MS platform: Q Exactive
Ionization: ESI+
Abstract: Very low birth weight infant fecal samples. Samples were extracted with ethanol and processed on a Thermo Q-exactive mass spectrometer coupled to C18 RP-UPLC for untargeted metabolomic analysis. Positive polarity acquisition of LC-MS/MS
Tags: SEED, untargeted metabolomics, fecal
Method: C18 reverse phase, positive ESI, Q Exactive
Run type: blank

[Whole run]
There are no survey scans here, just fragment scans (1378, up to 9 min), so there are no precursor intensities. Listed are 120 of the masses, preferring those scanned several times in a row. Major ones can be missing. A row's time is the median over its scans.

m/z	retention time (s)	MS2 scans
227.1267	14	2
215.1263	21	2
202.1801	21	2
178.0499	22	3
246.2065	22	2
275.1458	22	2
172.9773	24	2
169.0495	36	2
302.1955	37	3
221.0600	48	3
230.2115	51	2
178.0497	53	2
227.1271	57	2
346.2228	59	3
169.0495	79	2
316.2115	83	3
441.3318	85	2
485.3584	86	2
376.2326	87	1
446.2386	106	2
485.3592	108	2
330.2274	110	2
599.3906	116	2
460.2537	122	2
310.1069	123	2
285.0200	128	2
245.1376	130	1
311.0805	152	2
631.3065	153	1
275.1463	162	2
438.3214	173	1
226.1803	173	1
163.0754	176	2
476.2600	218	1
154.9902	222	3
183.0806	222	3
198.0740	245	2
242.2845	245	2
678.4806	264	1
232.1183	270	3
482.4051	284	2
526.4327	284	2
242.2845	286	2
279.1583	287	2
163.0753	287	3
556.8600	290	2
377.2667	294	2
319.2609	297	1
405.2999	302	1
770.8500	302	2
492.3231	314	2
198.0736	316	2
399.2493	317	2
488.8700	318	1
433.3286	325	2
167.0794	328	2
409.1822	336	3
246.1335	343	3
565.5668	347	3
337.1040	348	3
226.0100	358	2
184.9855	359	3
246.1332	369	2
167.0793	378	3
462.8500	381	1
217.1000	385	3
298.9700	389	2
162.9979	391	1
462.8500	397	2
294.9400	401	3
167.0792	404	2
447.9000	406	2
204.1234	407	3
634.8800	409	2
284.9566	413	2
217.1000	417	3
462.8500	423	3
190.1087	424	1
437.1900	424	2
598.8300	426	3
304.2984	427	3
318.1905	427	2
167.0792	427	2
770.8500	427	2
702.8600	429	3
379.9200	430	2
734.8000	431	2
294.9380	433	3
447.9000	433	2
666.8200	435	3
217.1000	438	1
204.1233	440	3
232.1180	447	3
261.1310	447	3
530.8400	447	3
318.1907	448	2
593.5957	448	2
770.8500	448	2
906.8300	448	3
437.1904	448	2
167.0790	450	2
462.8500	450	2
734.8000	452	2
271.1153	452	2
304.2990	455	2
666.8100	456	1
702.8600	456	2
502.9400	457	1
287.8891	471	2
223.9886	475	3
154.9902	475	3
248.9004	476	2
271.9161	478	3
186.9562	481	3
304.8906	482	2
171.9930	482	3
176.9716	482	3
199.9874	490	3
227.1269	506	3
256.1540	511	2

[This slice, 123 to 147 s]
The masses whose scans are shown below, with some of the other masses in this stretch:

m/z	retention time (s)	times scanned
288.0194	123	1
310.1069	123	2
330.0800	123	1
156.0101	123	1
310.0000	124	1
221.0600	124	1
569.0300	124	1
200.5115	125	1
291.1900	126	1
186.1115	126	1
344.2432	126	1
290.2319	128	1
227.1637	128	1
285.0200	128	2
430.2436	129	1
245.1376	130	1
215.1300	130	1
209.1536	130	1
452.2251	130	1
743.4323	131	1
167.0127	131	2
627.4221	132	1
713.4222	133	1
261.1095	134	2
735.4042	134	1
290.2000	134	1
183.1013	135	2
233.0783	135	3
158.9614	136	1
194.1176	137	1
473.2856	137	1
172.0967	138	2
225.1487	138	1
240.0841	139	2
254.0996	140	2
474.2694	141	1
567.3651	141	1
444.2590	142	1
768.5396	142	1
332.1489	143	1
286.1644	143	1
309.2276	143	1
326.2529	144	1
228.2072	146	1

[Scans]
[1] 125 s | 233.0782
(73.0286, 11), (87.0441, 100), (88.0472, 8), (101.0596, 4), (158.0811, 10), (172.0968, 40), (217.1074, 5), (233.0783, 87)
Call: [M+Na]+ of C11H14O4; best candidate, uncertain: 2-(2-Hydroxyethoxy)ethyl benzoate, O=C(OCCOCCO)c1ccccc1. Likely class: Benzene and substituted derivatives. This ion alone may not settle the call.
Peak formulas, by exact mass:
m/z 73.0286 C3H5O2+
m/z 87.0441 C4H7O2+
m/z 101.0596 C5H9O2+
m/z 233.0783 C11H14NaO4+ precursor

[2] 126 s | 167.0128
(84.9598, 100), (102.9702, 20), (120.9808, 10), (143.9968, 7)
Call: Reads as inorganic or metal-containing ion.

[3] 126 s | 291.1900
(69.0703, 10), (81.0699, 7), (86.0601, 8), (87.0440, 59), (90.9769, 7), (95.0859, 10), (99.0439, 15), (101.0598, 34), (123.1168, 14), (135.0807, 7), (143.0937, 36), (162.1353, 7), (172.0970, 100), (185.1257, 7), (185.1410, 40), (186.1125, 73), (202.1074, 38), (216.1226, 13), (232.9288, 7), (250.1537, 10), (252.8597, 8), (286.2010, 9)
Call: Small ions: 123.1168 C9H15+, 95.0859 C7H11+, 87.0440 C4H7O2+, 86.0601 C4H8NO+, 81.0699 C6H9+, 69.0703 C5H9+. Tentative formulas, best first: C13H27N2O5+, score 0.12.

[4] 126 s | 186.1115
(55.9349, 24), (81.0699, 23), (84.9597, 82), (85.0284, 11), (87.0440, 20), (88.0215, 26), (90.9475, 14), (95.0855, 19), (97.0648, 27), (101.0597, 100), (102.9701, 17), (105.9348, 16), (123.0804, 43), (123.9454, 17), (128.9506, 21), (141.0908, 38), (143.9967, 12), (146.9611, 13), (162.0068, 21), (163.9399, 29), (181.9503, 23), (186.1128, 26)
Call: Ion formula probably C9H16NO3+. The call may need more than this one scan.

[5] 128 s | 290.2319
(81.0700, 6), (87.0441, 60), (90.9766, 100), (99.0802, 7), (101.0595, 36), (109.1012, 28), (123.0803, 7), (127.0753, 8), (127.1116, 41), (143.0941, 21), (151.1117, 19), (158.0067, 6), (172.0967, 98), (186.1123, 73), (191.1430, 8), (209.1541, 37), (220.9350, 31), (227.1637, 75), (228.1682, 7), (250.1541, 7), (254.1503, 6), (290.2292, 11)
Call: Ion formula C15H32NO4+; adduct and structure open. This scan alone may not settle the call.
Peak formulas, by exact mass:
m/z 81.0700 C6H9+
m/z 87.0441 C4H7O2+
m/z 99.0802 C6H11O+
m/z 101.0595 C5H9O2+
m/z 109.1012 C8H13+
m/z 123.0803 C8H11O+
m/z 127.0753 C7H11O2+
m/z 127.1116 C8H15O+
m/z 151.1117 C10H15O+
m/z 191.1430 C13H19O+
m/z 209.1541 C13H21O2+
m/z 227.1637 C13H23O3+

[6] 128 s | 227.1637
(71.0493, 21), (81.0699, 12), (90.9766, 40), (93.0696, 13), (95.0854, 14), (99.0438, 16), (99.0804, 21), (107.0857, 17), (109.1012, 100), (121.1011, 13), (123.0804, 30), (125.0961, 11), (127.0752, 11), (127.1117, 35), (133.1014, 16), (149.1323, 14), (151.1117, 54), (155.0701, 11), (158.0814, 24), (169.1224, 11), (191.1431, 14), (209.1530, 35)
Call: Ion C13H23O3+, likely [M+H]+ of C13H22O3; structure open.
Peak formulas, by exact mass:
m/z 71.0493 C4H7O+
m/z 81.0699 C6H9+
m/z 93.0696 C7H9+
m/z 95.0854 C7H11+
m/z 99.0438 C5H7O2+
m/z 99.0804 C6H11O+
m/z 107.0857 C8H11+
m/z 109.1012 C8H13+
m/z 121.1011 C9H13+
m/z 123.0804 C8H11O+
m/z 125.0961 C8H13O+
m/z 127.0752 C7H11O2+
m/z 127.1117 C8H15O+
m/z 133.1014 C10H13+
m/z 149.1323 C11H17+
m/z 151.1117 C10H15O+
m/z 155.0701 C8H11O3+
m/z 169.1224 C10H17O2+
m/z 191.1431 C13H19O+
m/z 209.1530 C13H21O2+
Chance of each structure for C13H22O3 [M+H]+:
6,6-dimethyl-2,5,10-undecanetrione, CC(=O)CCCC(C)(C)C(=O)CCC(C)=O, p=0.12
other, p=0.88

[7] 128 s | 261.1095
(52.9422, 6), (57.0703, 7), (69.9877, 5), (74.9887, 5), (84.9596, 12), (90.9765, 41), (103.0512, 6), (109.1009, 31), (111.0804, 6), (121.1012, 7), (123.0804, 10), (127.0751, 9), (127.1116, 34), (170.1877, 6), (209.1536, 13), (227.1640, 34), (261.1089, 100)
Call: Ion formula C13H18NaO4+; adduct and structure open. This ion alone may not settle the call.

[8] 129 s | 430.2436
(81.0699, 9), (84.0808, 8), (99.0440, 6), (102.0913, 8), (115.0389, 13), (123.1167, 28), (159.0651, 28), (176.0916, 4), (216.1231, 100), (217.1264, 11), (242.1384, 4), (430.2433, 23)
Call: [M+H]+ of C21H35NO8, probably COC(=O)CCC(=O)OCCN1C(C)(C)CC(OC(=O)CCC(=O)OC)CC1(C)C.
Peak formulas, by exact mass:
m/z 81.0699 C6H9+
m/z 84.0808 C5H10N+ tetrahydropyridinium (piperidine type)
m/z 99.0440 C5H7O2+
m/z 102.0913 C5H12NO+
m/z 115.0389 C5H7O3+
m/z 123.1167 C9H15+
m/z 159.0651 C7H11O4+
m/z 176.0916 C7H14NO4+
m/z 216.1231 C10H18NO4+
m/z 242.1384 C12H20NO4+
m/z 430.2433 C21H36NO8+ precursor
Chance of each structure for C21H35NO8 [M+H]+:
COC(=O)CCC(=O)OCCN1C(C)(C)CC(OC(=O)CCC(=O)OC)CC1(C)C, p=0.78
other, p=0.22

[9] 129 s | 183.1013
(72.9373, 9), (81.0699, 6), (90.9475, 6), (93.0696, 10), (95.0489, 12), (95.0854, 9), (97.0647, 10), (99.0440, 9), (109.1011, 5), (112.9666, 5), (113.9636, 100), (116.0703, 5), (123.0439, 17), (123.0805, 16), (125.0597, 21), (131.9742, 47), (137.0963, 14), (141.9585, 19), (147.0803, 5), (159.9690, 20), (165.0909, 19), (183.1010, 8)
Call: Ion C10H15O3+, likely [M+H]+ of C10H14O3; structure open. Much of the strong signal is not assigned to this ion.

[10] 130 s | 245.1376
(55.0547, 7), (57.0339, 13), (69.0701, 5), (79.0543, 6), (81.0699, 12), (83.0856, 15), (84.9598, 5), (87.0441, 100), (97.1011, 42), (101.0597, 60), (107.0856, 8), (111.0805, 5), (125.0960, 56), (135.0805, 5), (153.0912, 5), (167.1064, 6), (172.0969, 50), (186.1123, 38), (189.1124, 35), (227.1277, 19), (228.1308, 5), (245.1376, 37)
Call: Ion formula probably C12H21O5+. This ion alone may not settle the call.
Peak formulas, by exact mass:
m/z 55.0547 C4H7+
m/z 57.0339 C3H5O+
m/z 69.0701 C5H9+
m/z 79.0543 C6H7+
m/z 81.0699 C6H9+
m/z 83.0856 C6H11+
m/z 87.0441 C4H7O2+
m/z 97.1011 C7H13+
m/z 101.0597 C5H9O2+
m/z 107.0856 C8H11+
m/z 111.0805 C7H11O+
m/z 125.0960 C8H13O+
m/z 135.0805 C9H11O+
m/z 153.0912 C9H13O2+
m/z 167.1064 C10H15O2+
m/z 189.1124 C9H17O4+
m/z 227.1277 C12H19O4+
m/z 245.1376 C12H21O5+ precursor

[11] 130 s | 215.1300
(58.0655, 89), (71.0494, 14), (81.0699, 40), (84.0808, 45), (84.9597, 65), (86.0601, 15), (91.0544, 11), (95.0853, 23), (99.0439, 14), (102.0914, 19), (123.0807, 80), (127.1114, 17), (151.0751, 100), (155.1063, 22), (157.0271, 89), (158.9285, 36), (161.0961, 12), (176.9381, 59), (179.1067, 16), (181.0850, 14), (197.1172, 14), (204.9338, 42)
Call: Small ions: 95.0853 C7H11+, 84.0808 C5H10N+, 81.0699 C6H9+, 58.0655 C3H8N+. Possible markers: 84.0808 (lysine or pipecolate immonium).

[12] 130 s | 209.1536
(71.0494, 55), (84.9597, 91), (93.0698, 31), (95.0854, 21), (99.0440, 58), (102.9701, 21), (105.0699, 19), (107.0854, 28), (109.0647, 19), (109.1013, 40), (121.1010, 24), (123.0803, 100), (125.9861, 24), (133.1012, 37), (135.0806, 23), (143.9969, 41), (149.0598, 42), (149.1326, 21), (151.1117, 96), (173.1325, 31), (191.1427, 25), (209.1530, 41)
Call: Comes out with scan 6, and together they fit one molecule, C13H22O3, as [M+H]+ there and [M+H-H2O]+ here. That would make the ion C13H21O2+.
Peak formulas, by exact mass:
m/z 71.0494 C4H7O+
m/z 93.0698 C7H9+
m/z 95.0854 C7H11+
m/z 99.0440 C5H7O2+
m/z 105.0699 C8H9+
m/z 107.0854 C8H11+
m/z 109.0647 C7H9O+
m/z 109.1013 C8H13+
m/z 121.1010 C9H13+
m/z 123.0803 C8H11O+
m/z 133.1012 C10H13+
m/z 135.0806 C9H11O+
m/z 149.1326 C11H17+
m/z 151.1117 C10H15O+
m/z 173.1325 C13H17+
m/z 191.1427 C13H19O+
m/z 209.1530 C13H21O2+ precursor
Chance of each structure for C13H20O2 [M+H]+:
CC(=O)C=CC12OC1(C)CCCC2(C)C, p=0.12
3,5,5-trimethyl-4-(3-oxobutyl)cyclohex-2-en-1-one, CC(=O)CCC1C(C)=CC(=O)CC1(C)C, p=0.09
other, p=0.79

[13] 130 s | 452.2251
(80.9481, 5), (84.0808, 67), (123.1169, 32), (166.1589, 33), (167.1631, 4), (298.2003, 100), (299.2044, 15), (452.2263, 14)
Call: Comes out with scan 8, and the two masses fit one molecule, C21H35NO8, as [M+H]+ there and [M+Na]+ here. [M+Na]+ of C21H35NO8; best candidate, uncertain: COC(=O)CCC(=O)OCCN1C(C)(C)CC(OC(=O)CCC(=O)OC)CC1(C)C.
Peak formulas, by exact mass:
m/z 84.0808 C5H10N+
m/z 123.1169 C9H15+
m/z 166.1589 C11H20N+
m/z 452.2263 C21H35NNaO8+ precursor
Chance of each structure for C21H35NO8 [M+Na]+:
COC(=O)CCC(=O)OCCN1C(C)(C)CC(OC(=O)CCC(=O)OC)CC1(C)C, p=0.52
other, p=0.48

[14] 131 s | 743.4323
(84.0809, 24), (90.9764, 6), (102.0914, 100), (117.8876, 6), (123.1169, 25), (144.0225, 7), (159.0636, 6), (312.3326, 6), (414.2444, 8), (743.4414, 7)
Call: Small ions: 123.1169 C9H15+, 84.0809 C5H10N+. Possible markers: 84.0809 (lysine or pipecolate immonium).

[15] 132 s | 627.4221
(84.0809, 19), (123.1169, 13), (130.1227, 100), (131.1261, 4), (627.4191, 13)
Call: Ion formula probably C33H59N2O9+.
Peak formulas, by exact mass:
m/z 84.0809 C5H10N+
m/z 123.1169 C9H15+
m/z 130.1227 C7H16NO+
m/z 627.4191 C33H59N2O9+ precursor

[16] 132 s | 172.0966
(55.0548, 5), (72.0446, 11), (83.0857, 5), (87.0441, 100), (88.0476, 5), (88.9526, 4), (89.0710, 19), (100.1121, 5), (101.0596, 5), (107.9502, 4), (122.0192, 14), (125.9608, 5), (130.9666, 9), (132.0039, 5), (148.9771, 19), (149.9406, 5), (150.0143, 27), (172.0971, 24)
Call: Ion formula probably C8H14NO3+.
Peak formulas, by exact mass:
m/z 55.0548 C4H7+
m/z 72.0446 C3H6NO+
m/z 83.0857 C6H11+
m/z 87.0441 C4H7O2+
m/z 100.1121 C6H14N+
m/z 101.0596 C5H9O2+
m/z 172.0971 C8H14NO3+ precursor

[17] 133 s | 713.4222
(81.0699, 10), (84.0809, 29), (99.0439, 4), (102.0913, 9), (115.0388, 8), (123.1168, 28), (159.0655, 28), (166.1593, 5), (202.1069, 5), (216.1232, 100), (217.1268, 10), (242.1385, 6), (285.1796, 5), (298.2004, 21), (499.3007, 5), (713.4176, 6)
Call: Ion formula probably C36H61N2O12+.
Peak formulas, by exact mass:
m/z 81.0699 C6H9+
m/z 84.0809 C5H10N+
m/z 99.0439 C5H7O2+
m/z 102.0913 C5H12NO+
m/z 115.0388 C5H7O3+
m/z 123.1168 C9H15+
m/z 159.0655 C7H11O4+
m/z 166.1593 C11H20N+
m/z 202.1069 C9H16NO4+
m/z 216.1232 C10H18NO4+
m/z 242.1385 C12H20NO4+
m/z 285.1796 C14H25N2O4+
m/z 298.2004 C16H28NO4+
m/z 499.3007 C25H43N2O8+
m/z 713.4176 C36H61N2O12+ precursor

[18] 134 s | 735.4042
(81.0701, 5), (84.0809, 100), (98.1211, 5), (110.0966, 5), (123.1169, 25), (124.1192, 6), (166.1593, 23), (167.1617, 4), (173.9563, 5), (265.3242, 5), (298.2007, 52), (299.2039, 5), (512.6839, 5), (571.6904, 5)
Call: Small ions: 166.1593 C11H20N+, 123.1169 C9H15+, 84.0809 C5H10N+, 81.0701 C6H9+. Possible markers: 84.0809 (lysine or pipecolate immonium).

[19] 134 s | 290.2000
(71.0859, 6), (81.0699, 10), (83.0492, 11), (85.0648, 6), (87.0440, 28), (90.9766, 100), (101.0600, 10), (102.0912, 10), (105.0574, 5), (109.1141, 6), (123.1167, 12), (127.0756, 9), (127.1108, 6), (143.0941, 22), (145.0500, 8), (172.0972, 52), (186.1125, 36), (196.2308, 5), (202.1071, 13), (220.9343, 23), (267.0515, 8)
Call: Small ions: 123.1167 C9H15+, 87.0440 C4H7O2+, 81.0699 C6H9+, 71.0859 C5H11+.

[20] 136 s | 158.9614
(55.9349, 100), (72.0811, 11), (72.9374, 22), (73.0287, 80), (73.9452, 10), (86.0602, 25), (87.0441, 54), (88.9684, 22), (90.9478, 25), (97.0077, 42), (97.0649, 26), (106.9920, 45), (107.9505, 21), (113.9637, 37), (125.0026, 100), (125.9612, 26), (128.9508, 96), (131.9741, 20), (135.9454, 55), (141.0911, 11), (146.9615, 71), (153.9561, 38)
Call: Reads as salt cluster ion.

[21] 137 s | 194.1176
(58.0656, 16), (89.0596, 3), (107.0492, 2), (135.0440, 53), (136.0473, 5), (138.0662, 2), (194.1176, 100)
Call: Tentatively (4-carboxyphenyl)methyl-trimethylazanium, C[N+](C)(C)Cc1ccc(C(=O)O)cc1 or a related isomer (C11H16NO2, [M]+).
Peak formulas, by exact mass:
m/z 58.0656 C3H8N+
m/z 107.0492 C7H7O+
m/z 135.0440 C8H7O2+
m/z 194.1176 C11H16NO2+ precursor
Chance of each structure for C11H16NO2 [M]+:
(4-carboxyphenyl)methyl-trimethylazanium, C[N+](C)(C)Cc1ccc(C(=O)O)cc1, p=0.39
(3-carboxyphenyl)methyl-trimethylazanium, C[N+](C)(C)Cc1cccc(C(=O)O)c1, p=0.06
other, p=0.55

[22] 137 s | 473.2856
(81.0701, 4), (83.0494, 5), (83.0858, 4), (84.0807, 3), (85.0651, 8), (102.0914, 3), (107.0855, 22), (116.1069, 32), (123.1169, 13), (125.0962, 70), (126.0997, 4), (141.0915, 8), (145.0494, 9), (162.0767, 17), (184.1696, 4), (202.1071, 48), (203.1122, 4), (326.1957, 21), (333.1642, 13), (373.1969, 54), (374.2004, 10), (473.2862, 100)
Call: Small ions: 141.0915 C8H13O2+, 123.1169 C9H15+, 107.0855 C8H11+, 83.0858 C6H11+, 81.0701 C6H9+. Tentative formulas, best first: C23H41N2O8+, score 0.25.

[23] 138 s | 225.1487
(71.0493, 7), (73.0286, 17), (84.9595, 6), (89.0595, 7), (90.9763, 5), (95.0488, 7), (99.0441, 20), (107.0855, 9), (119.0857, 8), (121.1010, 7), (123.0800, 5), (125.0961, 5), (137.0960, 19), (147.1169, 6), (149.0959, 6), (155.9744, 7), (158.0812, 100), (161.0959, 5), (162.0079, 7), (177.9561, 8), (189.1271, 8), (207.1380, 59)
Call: Ion C13H21O3+, likely [M+H]+ of C13H20O3; structure open.
Peak formulas, by exact mass:
m/z 71.0493 C4H7O+
m/z 73.0286 C3H5O2+
m/z 95.0488 C6H7O+
m/z 99.0441 C5H7O2+
m/z 107.0855 C8H11+
m/z 119.0857 C9H11+
m/z 121.1010 C9H13+
m/z 123.0800 C8H11O+
m/z 125.0961 C8H13O+
m/z 137.0960 C9H13O+
m/z 147.1169 C11H15+
m/z 149.0959 C10H13O+
m/z 161.0959 C11H13O+
m/z 189.1271 C13H17O+
m/z 207.1380 C13H19O2+

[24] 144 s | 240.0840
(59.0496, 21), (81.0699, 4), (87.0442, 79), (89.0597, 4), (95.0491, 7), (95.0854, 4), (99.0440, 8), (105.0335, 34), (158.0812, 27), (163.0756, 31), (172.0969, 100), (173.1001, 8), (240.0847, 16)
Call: Ion C9H15NNaO5+, likely [M+Na]+ of C9H15NO5; structure open. This ion alone may not settle the call.
Peak formulas, by exact mass:
m/z 59.0496 C3H7O+
m/z 81.0699 C6H9+
m/z 87.0442 C4H7O2+
m/z 89.0597 C4H9O2+
m/z 95.0491 C6H7O+
m/z 95.0854 C7H11+
m/z 99.0440 C5H7O2+
m/z 105.0335 C7H5O+
m/z 158.0812 C7H12NO3+
m/z 172.0969 C8H14NO3+
m/z 240.0847 C9H15NNaO5+ precursor

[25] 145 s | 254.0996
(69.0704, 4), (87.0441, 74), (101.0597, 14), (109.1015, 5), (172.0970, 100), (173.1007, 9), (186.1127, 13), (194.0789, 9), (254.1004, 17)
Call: [M+Na]+ of C10H17NO5; best candidate, uncertain: 2-[acetyl(2-acetyloxyethyl)amino]ethyl acetate, CC(=O)OCCN(CCOC(C)=O)C(C)=O. Likely class: Carboxylic acids and derivatives.
Peak formulas, by exact mass:
m/z 69.0704 C5H9+
m/z 87.0441 C4H7O2+
m/z 101.0597 C5H9O2+
m/z 109.1015 C8H13+
m/z 172.0970 C8H14NO3+
m/z 186.1127 C9H16NO3+
m/z 194.0789 C8H13NNaO3+
m/z 254.1004 C10H17NNaO5+ precursor
Chance of each structure for C10H17NO5 [M+Na]+:
2-[acetyl(2-acetyloxyethyl)amino]ethyl acetate, CC(=O)OCCN(CCOC(C)=O)C(C)=O, p=0.63
other, p=0.37

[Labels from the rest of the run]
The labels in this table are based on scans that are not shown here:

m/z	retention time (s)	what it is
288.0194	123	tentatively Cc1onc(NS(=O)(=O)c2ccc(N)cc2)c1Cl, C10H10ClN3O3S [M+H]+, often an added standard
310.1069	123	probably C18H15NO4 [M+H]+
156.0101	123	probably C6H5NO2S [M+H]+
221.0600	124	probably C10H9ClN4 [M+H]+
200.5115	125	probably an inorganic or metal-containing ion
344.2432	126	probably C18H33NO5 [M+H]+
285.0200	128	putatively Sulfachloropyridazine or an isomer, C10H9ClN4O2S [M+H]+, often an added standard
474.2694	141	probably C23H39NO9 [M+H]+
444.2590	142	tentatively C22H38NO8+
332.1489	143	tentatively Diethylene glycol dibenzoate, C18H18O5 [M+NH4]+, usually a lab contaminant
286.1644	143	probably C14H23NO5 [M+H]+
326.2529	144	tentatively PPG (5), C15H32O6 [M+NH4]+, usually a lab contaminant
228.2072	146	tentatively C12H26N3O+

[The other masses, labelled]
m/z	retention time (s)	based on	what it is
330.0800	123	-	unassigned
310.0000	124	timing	probably [M+Na]+ of the molecule that gives 288.0194 (tentatively Cc1onc(NS(=O)(=O)c2ccc(N)cc2)c1Cl), often an added standard
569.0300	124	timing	probably [2M+H]+ of the molecule that gives 285.0200 (putatively Sulfachloropyridazine or an isomer), often an added standard
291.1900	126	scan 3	unassigned
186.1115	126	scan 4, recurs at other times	tentatively C9H16NO3+ (perhaps background, or a peak's tail)
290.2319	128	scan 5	probably C15H32NO4+
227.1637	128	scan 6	probably C13H22O3 [M+H]+
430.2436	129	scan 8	likely COC(=O)CCC(=O)OCCN1C(C)(C)CC(OC(=O)CCC(=O)OC)CC1(C)C, C21H35NO8 [M+H]+, usually a lab contaminant
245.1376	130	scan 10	tentatively C12H21O5+
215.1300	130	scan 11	unassigned
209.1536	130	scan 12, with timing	probably [M+H-H2O]+ of the molecule that gives 227.1637 (C13H22O3)
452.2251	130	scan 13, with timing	probably [M+Na]+ of the molecule that gives 430.2436 (C21H35NO8), usually a lab contaminant
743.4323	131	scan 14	unassigned
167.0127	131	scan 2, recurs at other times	probably an inorganic or metal-containing ion (perhaps background, or a peak's tail)
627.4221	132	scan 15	tentatively C33H59N2O9+
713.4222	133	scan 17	tentatively C36H61N2O12+
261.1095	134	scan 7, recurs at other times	probably C13H18NaO4+ (perhaps background, or a peak's tail)
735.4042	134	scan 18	unassigned
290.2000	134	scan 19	unassigned
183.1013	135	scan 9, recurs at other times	probably C10H14O3 [M+H]+ (the spectrum may be mixed) (perhaps background, or a peak's tail)
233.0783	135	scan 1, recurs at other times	tentatively 2-(2-Hydroxyethoxy)ethyl benzoate, C11H14O4 [M+Na]+, usually a lab contaminant (perhaps background, or a peak's tail)
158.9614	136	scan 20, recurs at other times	probably a salt cluster ion (perhaps background, or a peak's tail)
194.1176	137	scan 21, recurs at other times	tentatively (4-carboxyphenyl)methyl-trimethylazanium or an isomer, C11H16NO2 [M]+, usually a lab contaminant (perhaps background, or a peak's tail)
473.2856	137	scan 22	unassigned
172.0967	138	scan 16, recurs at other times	tentatively C8H14NO3+ (perhaps background, or a peak's tail)
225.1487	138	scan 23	probably C13H20O3 [M+H]+
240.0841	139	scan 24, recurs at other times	probably C9H15NO5 [M+Na]+ (perhaps background, or a peak's tail)
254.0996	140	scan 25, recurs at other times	tentatively 2-[acetyl(2-acetyloxyethyl)amino]ethyl acetate, C10H17NO5 [M+Na]+, usually a lab contaminant (perhaps background, or a peak's tail)
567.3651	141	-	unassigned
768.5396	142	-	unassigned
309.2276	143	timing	probably [M+H]+ of the molecule that gives 326.2529 (tentatively PPG (5)), usually a lab contaminant

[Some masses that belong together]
- At 123 s, 2 masses probably come from one molecule, tentatively Cc1onc(NS(=O)(=O)c2ccc(N)cc2)c1Cl (C10H10ClN3O3S), often an added standard: 288.0194 [M+H]+ and 310.0000 [M+Na]+.
- At 128 s, 2 masses probably come from one molecule, C13H22O3: 227.1637 [M+H]+ and 209.1536 [M+H-H2O]+.
- At 128 s, 2 masses probably come from one molecule, putatively Sulfachloropyridazine or an isomer (C10H9ClN4O2S), often an added standard: 285.0200 [M+H]+ and 569.0300 [2M+H]+.
- At 129 s, 2 masses probably come from one molecule, likely COC(=O)CCC(=O)OCCN1C(C)(C)CC(OC(=O)CCC(=O)OC)CC1(C)C (C21H35NO8), usually a lab contaminant: 430.2436 [M+H]+ and 452.2251 [M+Na]+.
- At 144 s, 2 masses probably come from one molecule, tentatively PPG (5) (C15H32O6), usually a lab contaminant: 326.2529 [M+NH4]+ and 309.2276 [M+H]+.